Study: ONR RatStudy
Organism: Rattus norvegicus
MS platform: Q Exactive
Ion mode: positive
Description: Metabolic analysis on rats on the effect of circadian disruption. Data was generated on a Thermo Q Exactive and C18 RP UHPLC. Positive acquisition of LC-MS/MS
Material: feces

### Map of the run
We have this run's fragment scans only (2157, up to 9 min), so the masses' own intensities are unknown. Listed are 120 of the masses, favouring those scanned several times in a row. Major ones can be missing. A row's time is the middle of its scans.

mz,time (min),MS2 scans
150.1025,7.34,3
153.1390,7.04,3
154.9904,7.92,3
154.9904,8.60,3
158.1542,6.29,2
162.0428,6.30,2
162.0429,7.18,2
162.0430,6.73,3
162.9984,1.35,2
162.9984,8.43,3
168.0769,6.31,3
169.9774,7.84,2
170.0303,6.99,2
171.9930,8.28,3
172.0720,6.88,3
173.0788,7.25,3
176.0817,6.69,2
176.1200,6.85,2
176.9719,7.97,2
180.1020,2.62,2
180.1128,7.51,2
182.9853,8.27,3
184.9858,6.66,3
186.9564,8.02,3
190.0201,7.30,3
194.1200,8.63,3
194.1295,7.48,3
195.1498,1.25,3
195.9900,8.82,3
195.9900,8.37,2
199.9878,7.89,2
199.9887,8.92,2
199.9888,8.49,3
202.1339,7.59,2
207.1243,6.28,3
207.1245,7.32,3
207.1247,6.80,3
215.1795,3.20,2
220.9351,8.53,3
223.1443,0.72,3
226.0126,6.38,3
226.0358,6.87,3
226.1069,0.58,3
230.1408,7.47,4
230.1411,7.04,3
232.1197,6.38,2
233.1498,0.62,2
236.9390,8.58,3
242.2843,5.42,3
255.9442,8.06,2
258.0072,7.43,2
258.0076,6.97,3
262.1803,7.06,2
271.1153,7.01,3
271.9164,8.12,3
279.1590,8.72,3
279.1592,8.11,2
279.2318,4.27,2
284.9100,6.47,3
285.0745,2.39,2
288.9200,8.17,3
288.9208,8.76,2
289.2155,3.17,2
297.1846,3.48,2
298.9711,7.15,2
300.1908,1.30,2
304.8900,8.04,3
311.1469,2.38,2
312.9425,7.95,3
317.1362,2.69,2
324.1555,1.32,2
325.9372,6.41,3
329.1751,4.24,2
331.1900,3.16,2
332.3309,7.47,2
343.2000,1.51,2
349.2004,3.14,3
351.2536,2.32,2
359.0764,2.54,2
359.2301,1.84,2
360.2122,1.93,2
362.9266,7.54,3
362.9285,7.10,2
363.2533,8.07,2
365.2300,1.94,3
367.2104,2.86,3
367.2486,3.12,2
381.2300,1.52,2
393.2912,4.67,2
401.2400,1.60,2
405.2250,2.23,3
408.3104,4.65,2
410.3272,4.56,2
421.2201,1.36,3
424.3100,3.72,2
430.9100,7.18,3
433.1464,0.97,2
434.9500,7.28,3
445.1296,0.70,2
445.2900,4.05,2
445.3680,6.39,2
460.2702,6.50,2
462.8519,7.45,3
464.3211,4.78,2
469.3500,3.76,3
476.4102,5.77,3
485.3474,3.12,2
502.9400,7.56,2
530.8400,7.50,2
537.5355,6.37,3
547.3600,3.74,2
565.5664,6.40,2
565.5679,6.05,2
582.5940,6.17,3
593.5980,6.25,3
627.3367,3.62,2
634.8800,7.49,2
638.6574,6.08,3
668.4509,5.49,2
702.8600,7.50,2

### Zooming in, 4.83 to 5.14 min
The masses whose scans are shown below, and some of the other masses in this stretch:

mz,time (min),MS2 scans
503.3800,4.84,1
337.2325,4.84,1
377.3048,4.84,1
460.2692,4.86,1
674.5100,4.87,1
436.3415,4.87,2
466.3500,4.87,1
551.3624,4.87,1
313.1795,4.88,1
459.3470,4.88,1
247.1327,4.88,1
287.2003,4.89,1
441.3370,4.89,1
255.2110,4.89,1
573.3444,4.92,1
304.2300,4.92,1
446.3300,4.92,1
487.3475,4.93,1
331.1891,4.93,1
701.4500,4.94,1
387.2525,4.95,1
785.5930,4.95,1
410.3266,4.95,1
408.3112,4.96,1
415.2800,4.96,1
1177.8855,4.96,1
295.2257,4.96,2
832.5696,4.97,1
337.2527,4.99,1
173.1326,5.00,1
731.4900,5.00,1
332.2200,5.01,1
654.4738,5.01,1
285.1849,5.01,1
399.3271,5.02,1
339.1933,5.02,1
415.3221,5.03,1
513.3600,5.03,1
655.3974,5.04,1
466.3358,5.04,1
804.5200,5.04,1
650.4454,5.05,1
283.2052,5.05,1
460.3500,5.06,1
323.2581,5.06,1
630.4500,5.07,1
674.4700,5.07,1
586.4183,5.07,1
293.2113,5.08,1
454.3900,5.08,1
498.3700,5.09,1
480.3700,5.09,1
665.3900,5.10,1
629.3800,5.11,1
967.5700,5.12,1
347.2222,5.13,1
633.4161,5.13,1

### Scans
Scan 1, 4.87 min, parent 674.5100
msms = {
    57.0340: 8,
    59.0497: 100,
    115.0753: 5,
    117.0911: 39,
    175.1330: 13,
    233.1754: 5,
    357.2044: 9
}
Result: PPG (11), CC(O)COC(C)COC(C)COC(C)COC(C)COC(C)COC(C)COC(C)COC(C)COC(C)COC(C)CO; C33H68O12, [M+NH4]+. No standard was run. Class: Organooxygen compounds.
Fragment ions:
  357.2044: C22H29O4+
  233.1754: C12H25O4+
  175.1330: C9H19O3+
  117.0911: C6H13O2+
  115.0753: C6H11O2+
  59.0497: C3H7O+
  57.0340: C3H5O+
Candidates for C33H68O12 [M+NH4]+, with the chance of each:
  PPG (11), CC(O)COC(C)COC(C)COC(C)COC(C)COC(C)COC(C)COC(C)COC(C)COC(C)COC(C)CO: 0.92
  none of these: 0.08

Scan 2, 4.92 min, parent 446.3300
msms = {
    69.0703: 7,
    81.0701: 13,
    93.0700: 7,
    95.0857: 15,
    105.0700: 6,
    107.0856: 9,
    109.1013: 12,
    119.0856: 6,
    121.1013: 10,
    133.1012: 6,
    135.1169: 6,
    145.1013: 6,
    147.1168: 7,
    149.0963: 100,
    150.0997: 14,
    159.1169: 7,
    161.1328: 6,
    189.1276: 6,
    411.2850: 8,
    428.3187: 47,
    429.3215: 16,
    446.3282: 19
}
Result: Level 4: C24H47NO4S | [M+H]+.
Fragment ions:
  446.3282: C24H48NO4S+ precursor
  428.3187: C24H46NO3S+
  189.1276: C13H17O+
  161.1328: C12H17+
  159.1169: C12H15+
  149.0963: C10H13O+
  147.1168: C11H15+
  145.1013: C11H13+
  135.1169: C10H15+
  133.1012: C10H13+
  121.1013: C9H13+
  119.0856: C9H11+
  109.1013: C8H13+
  107.0856: C8H11+
  105.0700: C8H9+
  95.0857: C7H11+
  93.0700: C7H9+
  81.0701: C6H9+
  69.0703: C5H9+

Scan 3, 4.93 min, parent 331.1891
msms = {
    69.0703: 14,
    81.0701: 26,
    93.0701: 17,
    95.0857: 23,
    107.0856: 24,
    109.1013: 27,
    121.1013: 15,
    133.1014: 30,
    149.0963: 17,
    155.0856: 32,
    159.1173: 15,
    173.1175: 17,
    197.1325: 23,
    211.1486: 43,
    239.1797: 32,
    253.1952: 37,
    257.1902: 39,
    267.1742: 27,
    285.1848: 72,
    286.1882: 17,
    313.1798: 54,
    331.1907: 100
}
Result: Best ion formula, uncertain: C20H27O4+.
Fragment ions:
  331.1907: C20H27O4+ precursor
  313.1798: C20H25O3+
  285.1848: C19H25O2+
  267.1742: C19H23O+
  257.1902: C18H25O+
  253.1952: C19H25+
  239.1797: C18H23+
  211.1486: C16H19+
  197.1325: C15H17+
  173.1175: C9H17O3+
  159.1173: C12H15+
  155.0856: C12H11+
  149.0963: C10H13O+
  133.1014: C10H13+
  121.1013: C9H13+
  109.1013: C8H13+
  107.0856: C8H11+
  95.0857: C7H11+
  93.0701: C7H9+
  81.0701: C6H9+
  69.0703: C5H9+

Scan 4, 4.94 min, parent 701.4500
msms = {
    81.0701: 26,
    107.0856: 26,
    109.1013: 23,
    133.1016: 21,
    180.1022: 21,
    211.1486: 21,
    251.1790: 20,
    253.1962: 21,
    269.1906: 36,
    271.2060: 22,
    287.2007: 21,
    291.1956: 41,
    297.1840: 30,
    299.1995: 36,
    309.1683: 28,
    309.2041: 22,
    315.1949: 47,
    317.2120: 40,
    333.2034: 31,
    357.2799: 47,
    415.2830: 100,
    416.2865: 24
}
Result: Elutes with scan 1, and together they fit one molecule, C33H68O12, as [M+NH4]+ there and [M+2Na-H]+ here. Going by this scan only: Small ions: 133.1016 C10H13+, 109.1013 C8H13+, 107.0856 C8H11+, 81.0701 C6H9+. Formula: undetermined. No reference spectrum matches.

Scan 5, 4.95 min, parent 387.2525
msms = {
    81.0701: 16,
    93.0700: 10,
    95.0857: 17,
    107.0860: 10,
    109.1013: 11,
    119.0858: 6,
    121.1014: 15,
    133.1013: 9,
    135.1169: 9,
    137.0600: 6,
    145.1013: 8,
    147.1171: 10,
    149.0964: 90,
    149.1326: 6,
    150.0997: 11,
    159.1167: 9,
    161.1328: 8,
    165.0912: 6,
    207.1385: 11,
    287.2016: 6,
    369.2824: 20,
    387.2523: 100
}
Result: Formula C24H34O4 ([M+H]+), rings plus double bonds: 8. No structure assigned.
Fragment ions:
  387.2523: C24H35O4+ precursor
  287.2016: C19H27O2+
  207.1385: C13H19O2+
  165.0912: C10H13O2+
  161.1328: C12H17+
  159.1167: C12H15+
  149.1326: C11H17+
  149.0964: C10H13O+
  147.1171: C11H15+
  145.1013: C11H13+
  137.0600: C8H9O2+
  135.1169: C10H15+
  133.1013: C10H13+
  121.1014: C9H13+
  119.0858: C9H11+
  109.1013: C8H13+
  107.0860: C8H11+
  95.0857: C7H11+
  93.0700: C7H9+
  81.0701: C6H9+

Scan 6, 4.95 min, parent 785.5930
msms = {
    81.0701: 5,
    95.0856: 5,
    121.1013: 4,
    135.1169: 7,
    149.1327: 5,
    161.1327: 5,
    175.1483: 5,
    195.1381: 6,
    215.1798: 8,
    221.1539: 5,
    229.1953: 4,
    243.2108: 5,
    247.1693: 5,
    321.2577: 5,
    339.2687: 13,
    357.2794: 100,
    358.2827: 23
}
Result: Ion formula C48H81O8+; adduct and structure open. Class: Steroids and steroid derivatives.
Fragment ions:
  357.2794: C24H37O2+
  339.2687: C24H35O+
  321.2577: C24H33+
  247.1693: C16H23O2+
  243.2108: C18H27+
  229.1953: C17H25+
  221.1539: C14H21O2+
  215.1798: C16H23+
  195.1381: C12H19O2+
  175.1483: C13H19+
  161.1327: C12H17+
  149.1327: C11H17+
  135.1169: C10H15+
  121.1013: C9H13+
  95.0856: C7H11+
  81.0701: C6H9+

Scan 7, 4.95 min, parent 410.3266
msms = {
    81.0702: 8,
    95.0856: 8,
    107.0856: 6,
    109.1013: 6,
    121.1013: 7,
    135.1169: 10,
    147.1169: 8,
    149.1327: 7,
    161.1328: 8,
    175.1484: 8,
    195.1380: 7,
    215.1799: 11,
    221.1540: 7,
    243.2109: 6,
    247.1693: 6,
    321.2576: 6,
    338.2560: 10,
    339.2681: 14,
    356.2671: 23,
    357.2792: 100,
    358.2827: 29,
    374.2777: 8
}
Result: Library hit: Deoxycholic acid; C24H40O4; [M+NH4]+; CC(CCC(=O)O)C1CCC2C3CCC4CC(O)CCC4(C)C3CC(O)C12C. The spectrum does not separate it from ChenoDeoxyCholic acid (CC(CCC(=O)O)C1CCC2C3C(O)CC4CC(O)CCC4(C)C3CCC12C). Belongs to Steroids and steroid derivatives.
Fragment ions:
  357.2792: C24H37O2+
  339.2681: C24H35O+
  321.2576: C24H33+
  221.1540: C14H21O2+
  215.1799: C16H23+
  195.1380: C12H19O2+
  175.1484: C13H19+
  161.1328: C12H17+
  149.1327: C11H17+
  147.1169: C11H15+
  135.1169: C10H15+
  121.1013: C9H13+
  109.1013: C8H13+
  107.0856: C8H11+
  95.0856: C7H11+
  81.0702: C6H9+

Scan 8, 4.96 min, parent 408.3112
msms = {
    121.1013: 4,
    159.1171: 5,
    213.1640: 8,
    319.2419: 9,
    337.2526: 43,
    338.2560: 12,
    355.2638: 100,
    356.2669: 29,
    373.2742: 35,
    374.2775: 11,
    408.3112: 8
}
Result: Ion formula C24H42NO4+; adduct and structure open. Class: Steroids and steroid derivatives.
Fragment ions:
  408.3112: C24H42NO4+ precursor
  373.2742: C24H37O3+
  355.2638: C24H35O2+
  337.2526: C24H33O+
  319.2419: C24H31+
  213.1640: C16H21+
  159.1171: C12H15+
  121.1013: C9H13+

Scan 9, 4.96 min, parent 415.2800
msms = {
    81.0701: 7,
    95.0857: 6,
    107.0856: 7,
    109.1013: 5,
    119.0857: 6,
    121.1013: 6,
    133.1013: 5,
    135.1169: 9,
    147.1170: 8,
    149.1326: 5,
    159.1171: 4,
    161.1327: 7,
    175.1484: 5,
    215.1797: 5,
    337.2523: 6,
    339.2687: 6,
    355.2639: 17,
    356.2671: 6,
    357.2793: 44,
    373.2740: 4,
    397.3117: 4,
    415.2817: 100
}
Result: Appears at about the same time as scan 7, and together they fit one molecule, C24H40O4, as [M+NH4]+ there and [M+Na]+ here. The ion is then C24H40NaO4+.
Fragment ions:
  415.2817: C24H40NaO4+ precursor
  357.2793: C24H37O2+
  355.2639: C24H35O2+
  339.2687: C24H35O+
  215.1797: C16H23+
  175.1484: C13H19+
  161.1327: C12H17+
  159.1171: C12H15+
  149.1326: C11H17+
  147.1170: C11H15+
  135.1169: C10H15+
  133.1013: C10H13+
  121.1013: C9H13+
  119.0857: C9H11+
  109.1013: C8H13+
  107.0856: C8H11+
  95.0857: C7H11+
  81.0701: C6H9+

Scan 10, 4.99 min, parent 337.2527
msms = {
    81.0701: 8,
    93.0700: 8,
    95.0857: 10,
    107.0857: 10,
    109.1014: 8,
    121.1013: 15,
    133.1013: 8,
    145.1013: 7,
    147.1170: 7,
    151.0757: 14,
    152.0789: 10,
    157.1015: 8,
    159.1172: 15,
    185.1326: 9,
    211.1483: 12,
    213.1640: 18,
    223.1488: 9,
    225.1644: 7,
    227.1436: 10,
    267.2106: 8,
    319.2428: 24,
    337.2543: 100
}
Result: Ion formula C24H33O+; adduct and structure open.
Fragment ions:
  337.2543: C24H33O+ precursor
  319.2428: C24H31+
  267.2106: C20H27+
  227.1436: C16H19O+
  225.1644: C17H21+
  223.1488: C17H19+
  213.1640: C16H21+
  211.1483: C16H19+
  185.1326: C14H17+
  159.1172: C12H15+
  157.1015: C12H13+
  147.1170: C11H15+
  145.1013: C11H13+
  133.1013: C10H13+
  121.1013: C9H13+
  109.1014: C8H13+
  107.0857: C8H11+
  95.0857: C7H11+
  93.0700: C7H9+
  81.0701: C6H9+

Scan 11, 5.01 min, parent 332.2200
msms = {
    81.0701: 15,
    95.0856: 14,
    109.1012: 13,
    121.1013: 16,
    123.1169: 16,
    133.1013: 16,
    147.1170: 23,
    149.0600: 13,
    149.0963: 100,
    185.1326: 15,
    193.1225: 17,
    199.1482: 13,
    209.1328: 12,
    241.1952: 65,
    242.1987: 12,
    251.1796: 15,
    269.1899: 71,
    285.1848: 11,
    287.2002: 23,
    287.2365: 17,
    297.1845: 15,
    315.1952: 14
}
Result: Best ion formula, uncertain: C15H30N3O5+. The call may need more than this one scan.

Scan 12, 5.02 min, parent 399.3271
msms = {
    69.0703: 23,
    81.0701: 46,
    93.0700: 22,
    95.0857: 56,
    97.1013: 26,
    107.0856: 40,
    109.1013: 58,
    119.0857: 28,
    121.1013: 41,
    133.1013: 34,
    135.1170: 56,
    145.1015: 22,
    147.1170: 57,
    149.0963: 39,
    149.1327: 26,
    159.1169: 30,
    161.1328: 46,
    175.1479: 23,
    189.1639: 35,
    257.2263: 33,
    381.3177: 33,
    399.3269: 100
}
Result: Ion formula C27H43O2+; adduct and structure open. Class: Steroids and steroid derivatives.
Fragment ions:
  399.3269: C27H43O2+ precursor
  381.3177: C27H41O+
  257.2263: C19H29+
  189.1639: C14H21+
  175.1479: C13H19+
  161.1328: C12H17+
  159.1169: C12H15+
  149.1327: C11H17+
  149.0963: C10H13O+
  147.1170: C11H15+
  145.1015: C11H13+
  135.1170: C10H15+
  133.1013: C10H13+
  121.1013: C9H13+
  119.0857: C9H11+
  109.1013: C8H13+
  107.0856: C8H11+
  97.1013: C7H13+
  95.0857: C7H11+
  93.0700: C7H9+
  81.0701: C6H9+
  69.0703: C5H9+

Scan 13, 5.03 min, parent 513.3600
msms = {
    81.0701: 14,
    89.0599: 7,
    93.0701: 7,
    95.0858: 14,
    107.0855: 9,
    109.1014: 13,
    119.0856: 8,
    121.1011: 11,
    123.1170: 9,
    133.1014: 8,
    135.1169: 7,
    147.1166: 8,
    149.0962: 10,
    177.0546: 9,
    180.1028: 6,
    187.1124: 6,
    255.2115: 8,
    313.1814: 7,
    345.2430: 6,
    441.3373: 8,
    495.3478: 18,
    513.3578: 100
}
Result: Best ion formula, uncertain: C32H49O5+. This scan alone may not settle the call.
Fragment ions:
  513.3578: C32H49O5+ precursor
  495.3478: C32H47O4+
  441.3373: C29H45O3+
  345.2430: C22H33O3+
  313.1814: C20H25O3+
  255.2115: C19H27+
  187.1124: C13H15O+
  177.0546: C10H9O3+
  149.0962: C10H13O+
  147.1166: C11H15+
  135.1169: C10H15+
  133.1014: C10H13+
  123.1170: C9H15+
  121.1011: C9H13+
  119.0856: C9H11+
  109.1014: C8H13+
  107.0855: C8H11+
  95.0858: C7H11+
  93.0701: C7H9+
  81.0701: C6H9+
Candidates for C32H48O5 [M+H]+, with the chance of each:
  AKBA, CC(=O)OC1CCC2(C)C(CCC3(C)C2C(=O)C=C2C4C(C)C(C)CCC4(C)CCC23C)C1(C)C(=O)O: 0.25
  none of these: 0.75

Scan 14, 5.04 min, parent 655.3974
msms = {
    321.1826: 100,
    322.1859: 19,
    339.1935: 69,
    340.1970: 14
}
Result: Best ion formula, uncertain: C40H56NaO6+.
Fragment ions:
  339.1935: C20H28NaO3+
  321.1826: C20H26NaO2+

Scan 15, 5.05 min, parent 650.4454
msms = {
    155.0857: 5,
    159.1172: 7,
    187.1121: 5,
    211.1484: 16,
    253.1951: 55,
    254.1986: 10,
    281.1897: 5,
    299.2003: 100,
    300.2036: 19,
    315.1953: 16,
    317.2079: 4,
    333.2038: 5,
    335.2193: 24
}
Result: C40H60NO6+; most likely C40H56O6 as [M+NH4]+. No structure assigned.
Fragment ions:
  315.1953: C20H27O3+
  299.2003: C20H27O2+
  281.1897: C20H25O+
  253.1951: C19H25+
  211.1484: C16H19+
  187.1121: C13H15O+
  159.1172: C12H15+
  155.0857: C12H11+

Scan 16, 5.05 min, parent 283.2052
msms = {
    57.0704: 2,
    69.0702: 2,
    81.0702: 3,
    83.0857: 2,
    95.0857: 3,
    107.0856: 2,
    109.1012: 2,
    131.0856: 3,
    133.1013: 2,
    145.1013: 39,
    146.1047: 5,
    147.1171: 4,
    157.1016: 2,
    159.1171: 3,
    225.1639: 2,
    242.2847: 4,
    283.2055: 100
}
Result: Ion formula C20H27O+; adduct and structure open.
Fragment ions:
  283.2055: C20H27O+ precursor
  225.1639: C17H21+
  159.1171: C12H15+
  157.1016: C12H13+
  147.1171: C11H15+
  145.1013: C11H13+
  133.1013: C10H13+
  131.0856: C10H11+
  109.1012: C8H13+
  107.0856: C8H11+
  95.0857: C7H11+
  83.0857: C6H11+
  81.0702: C6H9+
  69.0702: C5H9+
  57.0704: C4H9+
Candidates for C20H28O2 [M+H-H2O]+, with the chance of each:
  CC(C)(O)c1ccc2c(c1)CCC1C(C)(C=O)CCCC21C: 0.13
  dehydroabietic acid, CC(C)c1ccc2c(c1)CCC1C(C)(C(=O)O)CCCC21C: 0.07
  CC(C)(O)c1ccc2c(c1)CCC1C(C)(C)C(=O)CCC21C: 0.03
  none of these: 0.77

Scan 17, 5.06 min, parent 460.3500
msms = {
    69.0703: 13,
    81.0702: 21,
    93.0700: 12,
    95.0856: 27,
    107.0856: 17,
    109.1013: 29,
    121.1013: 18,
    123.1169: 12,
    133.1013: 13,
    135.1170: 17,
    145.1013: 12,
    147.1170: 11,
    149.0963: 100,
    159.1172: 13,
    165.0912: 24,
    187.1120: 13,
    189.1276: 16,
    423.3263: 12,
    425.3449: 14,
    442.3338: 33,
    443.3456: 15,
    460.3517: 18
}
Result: Best ion formula, uncertain: C29H47O4+. What was isolated is the M+1 isotope of that ion.

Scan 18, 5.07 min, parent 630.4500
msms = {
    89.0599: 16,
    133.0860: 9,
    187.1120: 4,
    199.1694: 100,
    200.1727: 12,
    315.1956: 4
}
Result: Small ions: 89.0599 C4H9O2+. Often a marker: 89.0599 (polyethylene glycol unit); isomers are possible. Formula candidates: C34H65NO7P+ 0.41. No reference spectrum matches.

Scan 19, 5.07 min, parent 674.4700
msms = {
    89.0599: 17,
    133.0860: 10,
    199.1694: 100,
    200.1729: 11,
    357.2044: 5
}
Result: Likely CCCCCCCCCC(=O)OCCOCCOCCOCCOCCOCCOCCOCCOCCOCCOCCO (C32H64O13, [M+NH4]+). Class: Fatty Acyls.
Fragment ions:
  357.2044: C22H29O4+
  199.1694: C12H23O2+ (*CCOC(=O)CCCCCCCCC)
  133.0860: C6H13O3+ (*CCOCCOCCO)
  89.0599: C4H9O2+ (*CCOCCO)
Candidates for C32H64O13 [M+NH4]+, with the chance of each:
  CCCCCCCCCC(=O)OCCOCCOCCOCCOCCOCCOCCOCCOCCOCCOCCO: 0.74
  none of these: 0.26

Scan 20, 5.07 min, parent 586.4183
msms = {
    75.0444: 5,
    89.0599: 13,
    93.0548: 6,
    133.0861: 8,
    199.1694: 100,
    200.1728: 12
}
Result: Likely CCCCCCCCCC(=O)OCCOCCOCCOCCOCCOCCOCCOCCOCCO (C28H56O11, [M+NH4]+). Class: Fatty Acyls.
Fragment ions:
  199.1694: C12H23O2+ (*CCOC(=O)CCCCCCCCC)
  133.0861: C6H13O3+ (*CCOCCOCCO)
  93.0548: C3H9O3+
  89.0599: C4H9O2+ (*CCOCCO)
  75.0444: C3H7O2+
Candidates for C28H56O11 [M+NH4]+, with the chance of each:
  CCCCCCCCCC(=O)OCCOCCOCCOCCOCCOCCOCCOCCOCCO: 0.71
  none of these: 0.29

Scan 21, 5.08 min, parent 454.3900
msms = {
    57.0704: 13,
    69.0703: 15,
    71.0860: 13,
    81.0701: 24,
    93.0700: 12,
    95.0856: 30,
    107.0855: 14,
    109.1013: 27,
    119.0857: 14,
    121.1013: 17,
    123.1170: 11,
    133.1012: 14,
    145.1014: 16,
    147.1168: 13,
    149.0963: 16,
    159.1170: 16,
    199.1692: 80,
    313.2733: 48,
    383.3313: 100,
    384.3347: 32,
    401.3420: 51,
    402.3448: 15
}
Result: Tentatively 5beta-cholestane-3alpha,7alpha,12alpha,26-tetrol, CC(CO)CCCC(C)C1CCC2C3C(O)CC4CC(O)CCC4(C)C3CC(O)C12C or a related isomer (C27H48O4, [M+NH4]+). Class: Steroids and steroid derivatives.
Fragment ions:
  401.3420: C27H45O2+
  383.3313: C27H43O+
  313.2733: C19H37O3+
  199.1692: C12H23O2+
  159.1170: C12H15+
  149.0963: C10H13O+
  147.1168: C11H15+
  145.1014: C11H13+
  133.1012: C10H13+
  123.1170: C9H15+
  121.1013: C9H13+
  119.0857: C9H11+
  109.1013: C8H13+
  107.0855: C8H11+
  95.0856: C7H11+
  93.0700: C7H9+
  81.0701: C6H9+
  71.0860: C5H11+
  69.0703: C5H9+
  57.0704: C4H9+
Candidates for C27H48O4 [M+NH4]+, with the chance of each:
  5beta-cholestane-3alpha,7alpha,12alpha,26-tetrol, CC(CO)CCCC(C)C1CCC2C3C(O)CC4CC(O)CCC4(C)C3CC(O)C12C: 0.14
  5beta-Cholestane-3alpha,7alpha,12alpha,23-tetrol, CC(C)CC(O)CC(C)C1CCC2C3C(O)CC4CC(O)CCC4(C)C3CC(O)C12C: 0.06
  5beta-cholestane-3alpha,7alpha,12alpha,24-tetrol, CC(C)C(O)CCC(C)C1CCC2C3C(O)CC4CC(O)CCC4(C)C3CC(O)C12C: 0.05
  CCC1C(O)C2C(CC(O)C3(C)C(C(C)CC(C)CO)CCC23)C2(C)CCC(O)CC12: 0.04
  Cholestane-3,7,12,25-tetrol, CC(CCCC(C)(C)O)C1CCC2C3C(O)CC4CC(O)CCC4(C)C3CC(O)C12C: 0.03
  none of these: 0.68

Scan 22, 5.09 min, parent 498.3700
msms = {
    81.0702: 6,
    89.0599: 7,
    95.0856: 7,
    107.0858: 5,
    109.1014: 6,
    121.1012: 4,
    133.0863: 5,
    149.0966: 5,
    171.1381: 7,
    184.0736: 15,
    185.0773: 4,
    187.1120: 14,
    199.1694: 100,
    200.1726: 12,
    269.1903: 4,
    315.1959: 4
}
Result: Small ions: 149.0966 C10H13O+, 109.1014 C8H13+, 95.0856 C7H11+, 89.0599 C4H9O2+, 81.0702 C6H9+. Formula candidates: C30H48N3O3+ 0.10. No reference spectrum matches.

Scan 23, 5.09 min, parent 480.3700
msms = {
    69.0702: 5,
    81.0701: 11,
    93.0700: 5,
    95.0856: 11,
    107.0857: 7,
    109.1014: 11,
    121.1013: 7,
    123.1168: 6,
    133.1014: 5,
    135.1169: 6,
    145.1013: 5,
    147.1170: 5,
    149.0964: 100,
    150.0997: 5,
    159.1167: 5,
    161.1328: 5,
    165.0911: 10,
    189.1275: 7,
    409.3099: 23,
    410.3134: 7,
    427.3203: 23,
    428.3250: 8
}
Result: C28H50NO5+; most likely C28H46O5 as [M+NH4]+. No structure assigned. This scan alone may not settle the call.
Fragment ions:
  427.3203: C28H43O3+
  409.3099: C28H41O2+
  189.1275: C13H17O+
  165.0911: C10H13O2+
  161.1328: C12H17+
  159.1167: C12H15+
  149.0964: C10H13O+
  147.1170: C11H15+
  145.1013: C11H13+
  135.1169: C10H15+
  133.1014: C10H13+
  123.1168: C9H15+
  121.1013: C9H13+
  109.1014: C8H13+
  107.0857: C8H11+
  95.0856: C7H11+
  93.0700: C7H9+
  81.0701: C6H9+
  69.0702: C5H9+

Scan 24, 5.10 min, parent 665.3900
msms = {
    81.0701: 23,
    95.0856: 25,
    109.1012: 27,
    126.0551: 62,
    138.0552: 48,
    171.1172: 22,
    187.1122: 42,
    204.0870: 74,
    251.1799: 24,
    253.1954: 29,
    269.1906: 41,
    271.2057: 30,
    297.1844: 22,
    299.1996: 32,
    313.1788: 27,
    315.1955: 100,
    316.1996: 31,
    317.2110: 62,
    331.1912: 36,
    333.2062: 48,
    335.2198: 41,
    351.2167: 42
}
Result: Best ion formula, uncertain: C36H57O11+.
Fragment ions:
  351.2167: C20H31O5+
  333.2062: C20H29O4+
  331.1912: C20H27O4+
  317.2110: C20H29O3+
  315.1955: C20H27O3+
  313.1788: C20H25O3+
  299.1996: C20H27O2+
  297.1844: C20H25O2+
  271.2057: C19H27O+
  269.1906: C19H25O+
  253.1954: C19H25+
  251.1799: C19H23+
  187.1122: C13H15O+
  171.1172: C13H15+
  109.1012: C8H13+
  95.0856: C7H11+
  81.0701: C6H9+

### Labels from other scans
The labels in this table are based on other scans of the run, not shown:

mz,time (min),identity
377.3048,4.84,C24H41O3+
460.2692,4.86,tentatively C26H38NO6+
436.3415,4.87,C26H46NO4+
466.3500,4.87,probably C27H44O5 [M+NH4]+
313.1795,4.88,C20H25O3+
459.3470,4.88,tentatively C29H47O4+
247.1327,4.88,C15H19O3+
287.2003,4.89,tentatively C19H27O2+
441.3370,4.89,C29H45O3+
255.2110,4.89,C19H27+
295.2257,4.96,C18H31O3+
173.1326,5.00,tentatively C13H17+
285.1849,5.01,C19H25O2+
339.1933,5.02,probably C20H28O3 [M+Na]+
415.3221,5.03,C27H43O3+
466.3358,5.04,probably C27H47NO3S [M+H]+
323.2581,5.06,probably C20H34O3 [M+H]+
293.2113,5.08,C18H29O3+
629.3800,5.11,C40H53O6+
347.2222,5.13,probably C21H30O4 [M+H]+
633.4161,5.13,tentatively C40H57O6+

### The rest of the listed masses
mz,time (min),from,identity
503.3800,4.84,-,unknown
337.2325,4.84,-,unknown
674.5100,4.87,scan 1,"PPG (11), C33H68O12 [M+NH4]+, usually a lab contaminant"
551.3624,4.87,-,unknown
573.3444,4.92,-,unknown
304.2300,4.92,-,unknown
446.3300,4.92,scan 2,probably C24H47NO4S [M+H]+
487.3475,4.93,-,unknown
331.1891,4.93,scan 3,tentatively C20H27O4+
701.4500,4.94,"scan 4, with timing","probably [M+2Na-H]+ of the molecule that gives 674.5100 (PPG (11)), usually a lab contaminant"
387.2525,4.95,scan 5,probably C24H34O4 [M+H]+
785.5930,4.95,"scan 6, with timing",probably [2M+H]+ of the molecule that gives 410.3266 (putatively Deoxycholic acid or an isomer)
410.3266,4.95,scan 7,"putatively Deoxycholic acid or an isomer, C24H40O4 [M+NH4]+"
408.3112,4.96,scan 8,C24H42NO4+
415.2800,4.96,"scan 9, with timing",probably [M+Na]+ of the molecule that gives 410.3266 (putatively Deoxycholic acid or an isomer)
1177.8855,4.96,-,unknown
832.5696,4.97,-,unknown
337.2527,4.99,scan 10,C24H33O+
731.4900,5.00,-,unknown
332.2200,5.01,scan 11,tentatively C15H30N3O5+
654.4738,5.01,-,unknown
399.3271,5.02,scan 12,C27H43O2+
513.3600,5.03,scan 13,tentatively C32H49O5+
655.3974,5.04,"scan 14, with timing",probably [M+Na]+ of the molecule that gives 650.4454 (C40H56O6)
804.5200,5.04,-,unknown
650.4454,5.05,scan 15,probably C40H56O6 [M+NH4]+
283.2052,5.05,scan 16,C20H27O+
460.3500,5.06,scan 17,perhaps an isotope peak of C29H47O4+
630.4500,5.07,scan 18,unknown
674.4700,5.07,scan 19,"likely CCCCCCCCCC(=O)OCCOCCOCCOCCOCCOCCOCCOCCOCCOCCOCCO, C32H64O13 [M+NH4]+, usually a lab contaminant"
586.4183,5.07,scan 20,"likely CCCCCCCCCC(=O)OCCOCCOCCOCCOCCOCCOCCOCCOCCO, C28H56O11 [M+NH4]+, usually a lab contaminant"
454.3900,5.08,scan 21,"tentatively 5beta-cholestane-3alpha,7alpha,12alpha,26-tetrol or an isomer, C27H48O4 [M+NH4]+"
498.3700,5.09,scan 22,unknown
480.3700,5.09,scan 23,probably C28H46O5 [M+NH4]+
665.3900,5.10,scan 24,tentatively C36H57O11+
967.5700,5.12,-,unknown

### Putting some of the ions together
- At 4.87 min, 2 masses probably come from one molecule, PPG (11) (C33H68O12), usually a lab contaminant: 674.5100 [M+NH4]+ and 701.4500 [M+2Na-H]+.
- At 4.95 min, 3 masses probably come from one molecule, putatively Deoxycholic acid or an isomer (C24H40O4): 410.3266 [M+NH4]+, 415.2800 [M+Na]+ and 785.5930 [2M+H]+.
- At 5.05 min, 2 masses probably come from one molecule, C40H56O6: 650.4454 [M+NH4]+ and 655.3974 [M+Na]+.